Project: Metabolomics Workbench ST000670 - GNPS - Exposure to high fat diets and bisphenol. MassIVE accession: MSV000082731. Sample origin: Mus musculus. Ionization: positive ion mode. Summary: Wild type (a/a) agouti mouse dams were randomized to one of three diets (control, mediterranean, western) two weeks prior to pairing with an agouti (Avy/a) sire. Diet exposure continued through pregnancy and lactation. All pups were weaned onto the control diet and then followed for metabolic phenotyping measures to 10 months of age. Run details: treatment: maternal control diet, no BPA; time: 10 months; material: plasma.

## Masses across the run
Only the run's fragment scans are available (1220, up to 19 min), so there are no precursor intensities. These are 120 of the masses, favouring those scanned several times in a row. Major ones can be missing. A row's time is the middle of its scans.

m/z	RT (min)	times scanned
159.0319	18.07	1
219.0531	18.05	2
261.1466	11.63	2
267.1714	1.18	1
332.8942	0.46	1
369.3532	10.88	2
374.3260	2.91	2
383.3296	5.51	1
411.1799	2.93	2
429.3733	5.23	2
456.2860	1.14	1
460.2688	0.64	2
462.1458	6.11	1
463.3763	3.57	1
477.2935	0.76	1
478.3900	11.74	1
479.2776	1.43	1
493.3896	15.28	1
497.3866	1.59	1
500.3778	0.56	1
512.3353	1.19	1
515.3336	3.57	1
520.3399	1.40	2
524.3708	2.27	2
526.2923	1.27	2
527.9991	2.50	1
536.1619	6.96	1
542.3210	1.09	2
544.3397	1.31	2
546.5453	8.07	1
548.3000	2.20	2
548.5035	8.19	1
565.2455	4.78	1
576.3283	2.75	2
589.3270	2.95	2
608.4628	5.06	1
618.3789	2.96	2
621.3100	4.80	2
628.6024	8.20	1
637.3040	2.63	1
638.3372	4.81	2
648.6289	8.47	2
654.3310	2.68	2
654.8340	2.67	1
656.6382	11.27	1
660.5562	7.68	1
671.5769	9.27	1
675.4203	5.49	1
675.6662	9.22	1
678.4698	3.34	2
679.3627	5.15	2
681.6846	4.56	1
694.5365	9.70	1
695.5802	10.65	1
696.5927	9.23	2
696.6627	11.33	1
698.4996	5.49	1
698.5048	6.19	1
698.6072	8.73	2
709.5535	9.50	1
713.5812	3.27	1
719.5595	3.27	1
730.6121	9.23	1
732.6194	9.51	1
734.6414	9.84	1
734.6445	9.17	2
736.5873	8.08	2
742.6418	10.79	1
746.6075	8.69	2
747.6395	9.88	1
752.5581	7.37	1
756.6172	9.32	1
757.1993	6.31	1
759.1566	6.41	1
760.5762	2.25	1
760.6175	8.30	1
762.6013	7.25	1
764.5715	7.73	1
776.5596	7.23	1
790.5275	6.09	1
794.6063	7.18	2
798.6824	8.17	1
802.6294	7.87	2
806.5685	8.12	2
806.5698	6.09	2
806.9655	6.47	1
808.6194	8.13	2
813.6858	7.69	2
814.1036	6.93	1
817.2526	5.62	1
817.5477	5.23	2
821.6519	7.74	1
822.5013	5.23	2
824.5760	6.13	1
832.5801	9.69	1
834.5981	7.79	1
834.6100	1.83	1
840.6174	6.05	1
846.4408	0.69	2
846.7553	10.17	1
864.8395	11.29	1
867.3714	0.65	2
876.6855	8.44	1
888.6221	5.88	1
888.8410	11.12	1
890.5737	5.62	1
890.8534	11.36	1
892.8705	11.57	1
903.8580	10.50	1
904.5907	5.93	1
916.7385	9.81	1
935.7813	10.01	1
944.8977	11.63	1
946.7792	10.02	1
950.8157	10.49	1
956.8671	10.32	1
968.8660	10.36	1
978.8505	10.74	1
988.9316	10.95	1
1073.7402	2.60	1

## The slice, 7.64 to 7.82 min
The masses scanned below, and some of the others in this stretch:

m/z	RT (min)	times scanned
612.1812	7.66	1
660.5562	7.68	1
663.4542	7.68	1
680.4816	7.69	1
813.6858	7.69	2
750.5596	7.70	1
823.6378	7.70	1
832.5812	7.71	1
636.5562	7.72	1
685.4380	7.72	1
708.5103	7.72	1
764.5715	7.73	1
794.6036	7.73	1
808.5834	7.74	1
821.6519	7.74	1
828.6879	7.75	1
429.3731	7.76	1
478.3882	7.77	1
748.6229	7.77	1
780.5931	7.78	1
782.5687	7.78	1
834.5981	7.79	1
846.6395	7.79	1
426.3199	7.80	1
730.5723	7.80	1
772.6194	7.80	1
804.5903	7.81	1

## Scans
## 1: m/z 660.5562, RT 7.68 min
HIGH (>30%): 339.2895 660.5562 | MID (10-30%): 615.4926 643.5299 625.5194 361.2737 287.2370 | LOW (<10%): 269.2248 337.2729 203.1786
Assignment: diacylglycerol; DG 18:1_20:4; C41H70O5; [M+NH4]+. Double-bond positions are not determined.
Annotated peaks:
- 660.5562 precursor
- 643.5299 C41H71O5+ (loss of NH3)
- 625.5194 C41H69O4+ (loss of H2O + NH3)
- 361.2737 C23H37O3+
- 339.2895 C21H39O3+
- 337.2729 C21H37O3+
- 287.2370 C20H31O+
- 269.2248 C20H29+
- 203.1786 C15H23+

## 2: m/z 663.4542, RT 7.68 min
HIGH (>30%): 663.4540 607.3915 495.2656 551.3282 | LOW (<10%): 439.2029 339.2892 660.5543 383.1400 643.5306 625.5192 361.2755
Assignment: Level 2: Tris(2,4-di-tert-butylphenyl)phosphate | C42H63O4P | [M+H]+ | CC(C)(C)c1ccc(OP(=O)(Oc2ccc(C(C)(C)C)cc2C(C)(C)C)Oc2ccc(C(C)(C)C)cc2C(C)(C)C)c(C(C)(C)C)c1. (Organic acids and derivatives > Organic phosphoric acids and derivatives).
Annotated peaks:
- 663.4540 precursor
- 607.3915 C38H56O4P+ (loss of C4H8)
- 551.3282 C34H48O4P+
- 495.2656 C30H40O4P+
- 439.2029 C26H32O4P+
- 383.1400 C22H24O4P+

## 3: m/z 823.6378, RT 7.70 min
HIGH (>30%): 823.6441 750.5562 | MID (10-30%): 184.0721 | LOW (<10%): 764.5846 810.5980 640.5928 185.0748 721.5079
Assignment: Tentatively the lipid PC O-40:5 (C48H88NO7P, [M+H]+). The selected precursor is its M+1 isotope peak.

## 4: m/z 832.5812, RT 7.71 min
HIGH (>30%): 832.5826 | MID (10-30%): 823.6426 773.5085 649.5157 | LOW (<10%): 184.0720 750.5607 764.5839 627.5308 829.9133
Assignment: Best ion formula, uncertain: C48H83NO8P+.
Annotated peaks:
- 832.5826 precursor
- 773.5085 C45H74O8P+ (loss of C3H9N)
- 750.5607 C47H77NO4P+
- 184.0720 C5H15NO4P+

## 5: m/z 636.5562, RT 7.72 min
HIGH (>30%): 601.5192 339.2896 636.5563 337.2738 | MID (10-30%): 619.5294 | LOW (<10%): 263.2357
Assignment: diacylglycerol; DG 18:1_18:2; C39H70O5; [M+NH4]+.
Annotated peaks:
- 636.5563 precursor
- 619.5294 C39H71O5+ (loss of NH3)
- 601.5192 C39H69O4+ (loss of H2O + NH3)
- 339.2896 C21H39O3+
- 337.2738 C21H37O3+

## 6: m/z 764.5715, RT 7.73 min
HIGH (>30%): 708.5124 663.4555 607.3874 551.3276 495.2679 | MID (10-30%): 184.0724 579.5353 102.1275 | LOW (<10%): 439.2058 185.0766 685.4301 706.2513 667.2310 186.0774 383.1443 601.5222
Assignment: Precursor loses C4H8 to 708.5124. Small ions: 102.1275 C6H16N+. No formula scored well. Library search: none.

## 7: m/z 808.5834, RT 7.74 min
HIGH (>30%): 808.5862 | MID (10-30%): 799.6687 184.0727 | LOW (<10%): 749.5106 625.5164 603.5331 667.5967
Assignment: Best ion formula, uncertain: C44H84NNaO8P+. Likely class: Glycerophospholipids.
Annotated peaks:
- 808.5862 precursor
- 749.5106 C41H75NaO8P+ (loss of C3H9N)

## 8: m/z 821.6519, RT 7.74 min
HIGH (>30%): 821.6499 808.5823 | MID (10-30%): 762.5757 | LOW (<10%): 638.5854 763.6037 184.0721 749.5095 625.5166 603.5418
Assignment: Best ion formula, uncertain: C46H91N2NaO6P+. A better scan would help confirm this.

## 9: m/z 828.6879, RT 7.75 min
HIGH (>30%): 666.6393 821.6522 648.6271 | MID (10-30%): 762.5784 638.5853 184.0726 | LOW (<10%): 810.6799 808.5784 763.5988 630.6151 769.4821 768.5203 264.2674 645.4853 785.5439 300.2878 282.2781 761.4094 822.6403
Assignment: Lipid HexCer 42:0;O4 (C48H95NO10, [M+H-H2O]+); chains and positions are not fixed.
Annotated peaks:
- 810.6799 C48H92NO8+ (loss of H2O)
- 666.6393 C42H84NO4+
- 648.6271 C42H82NO3+
- 630.6151 C42H80NO2+

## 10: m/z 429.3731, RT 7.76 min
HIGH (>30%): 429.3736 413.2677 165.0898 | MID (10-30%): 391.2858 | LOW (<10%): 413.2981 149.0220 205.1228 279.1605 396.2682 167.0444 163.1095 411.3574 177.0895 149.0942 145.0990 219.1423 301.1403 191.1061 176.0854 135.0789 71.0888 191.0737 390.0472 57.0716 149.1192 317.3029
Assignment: The ion is C29H49O2+. A better scan would help confirm this.

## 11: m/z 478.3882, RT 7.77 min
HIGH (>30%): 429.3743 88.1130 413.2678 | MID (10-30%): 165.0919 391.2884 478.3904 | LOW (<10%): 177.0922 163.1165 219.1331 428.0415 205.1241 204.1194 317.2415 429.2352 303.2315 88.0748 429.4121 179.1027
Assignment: Best ion formula, uncertain: C29H52NO4+. A better scan would help confirm this.

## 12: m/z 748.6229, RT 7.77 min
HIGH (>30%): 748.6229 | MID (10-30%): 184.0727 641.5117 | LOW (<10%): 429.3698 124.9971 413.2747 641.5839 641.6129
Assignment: Level 3: PC O-34:0 | C42H86NO7P | [M+H]+. Sum composition; the individual chains are not resolved.
Annotated peaks:
- 748.6229 precursor
- 184.0727 C5H15NO4P+

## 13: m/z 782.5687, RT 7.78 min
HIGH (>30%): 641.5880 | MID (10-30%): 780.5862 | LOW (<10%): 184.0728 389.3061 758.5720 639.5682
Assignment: The ion is C44H81NO8P+. Likely class: Glycerophospholipids.
Annotated peaks:
- 641.5880 C43H77O3+
- 389.3061 C25H41O3+
- 184.0728 C5H15NO4P+

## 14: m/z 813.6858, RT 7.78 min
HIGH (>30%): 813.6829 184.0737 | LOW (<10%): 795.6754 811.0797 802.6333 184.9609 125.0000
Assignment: Level 3: SM 42:2;O2 | C47H93N2O6P | [M+H]+.
Annotated peaks:
- 813.6829 precursor
- 795.6754 C47H92N2O5P+ (loss of H2O)
- 184.0737 C5H15NO4P+
- 125.0000 C2H6O4P+

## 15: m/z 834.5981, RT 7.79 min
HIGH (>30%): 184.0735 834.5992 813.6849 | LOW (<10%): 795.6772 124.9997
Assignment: Fragments are those of a phosphatidylcholine. Mass fits PC 40:6, C48H84NO8P, as [M+H]+.
Annotated peaks:
- 834.5992 precursor
- 184.0735 C5H15NO4P+

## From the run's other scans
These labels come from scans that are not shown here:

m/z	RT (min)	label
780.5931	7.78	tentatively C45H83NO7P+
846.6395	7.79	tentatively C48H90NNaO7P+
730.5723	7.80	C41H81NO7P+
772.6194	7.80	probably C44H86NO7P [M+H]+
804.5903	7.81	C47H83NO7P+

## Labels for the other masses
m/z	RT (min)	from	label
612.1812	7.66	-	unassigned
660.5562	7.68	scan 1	DG 18:1_20:4, C41H70O5 [M+NH4]+
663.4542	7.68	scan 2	putatively Tris(2,4-di-tert-butylphenyl)phosphate, C42H63O4P [M+H]+, usually a lab contaminant
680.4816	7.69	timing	probably [M+NH4]+ of the molecule that gives 663.4542 (putatively Tris(2,4-di-tert-butylphenyl)phosphate), usually a lab contaminant
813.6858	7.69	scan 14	SM 42:2;O2, C47H93N2O6P [M+H]+
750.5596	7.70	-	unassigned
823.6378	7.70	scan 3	perhaps an isotope peak of C48H89NO7P+
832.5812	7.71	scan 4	tentatively C48H83NO8P+
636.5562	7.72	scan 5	DG 18:1_18:2, C39H70O5 [M+NH4]+
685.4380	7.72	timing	probably [M+Na]+ of the molecule that gives 663.4542 (putatively Tris(2,4-di-tert-butylphenyl)phosphate), usually a lab contaminant
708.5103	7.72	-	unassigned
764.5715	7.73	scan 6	unassigned
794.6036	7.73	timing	probably [M+Na]+ of the molecule that gives 772.6194 (C44H86NO7P)
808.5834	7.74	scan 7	tentatively C44H84NNaO8P+
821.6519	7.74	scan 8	tentatively C46H91N2NaO6P+
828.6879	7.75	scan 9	HexCer 42:0;O4, C48H95NO10 [M+H-H2O]+
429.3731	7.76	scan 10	probably C29H49O2+
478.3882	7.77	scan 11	tentatively C29H52NO4+
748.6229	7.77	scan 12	PC O-34:0, C42H86NO7P [M+H]+
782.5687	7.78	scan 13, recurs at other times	C44H81NO8P+ (perhaps background, or a peak's tail)
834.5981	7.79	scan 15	PC 40:6, C48H84NO8P [M+H]+
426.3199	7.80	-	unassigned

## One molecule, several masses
- At 7.68 min, 3 masses probably come from one molecule, putatively Tris(2,4-di-tert-butylphenyl)phosphate (C42H63O4P), usually a lab contaminant: 663.4542 [M+H]+, 685.4380 [M+Na]+ and 680.4816 [M+NH4]+.
- At 7.80 min, 2 masses probably come from one molecule, C44H86NO7P: 772.6194 [M+H]+ and 794.6036 [M+Na]+.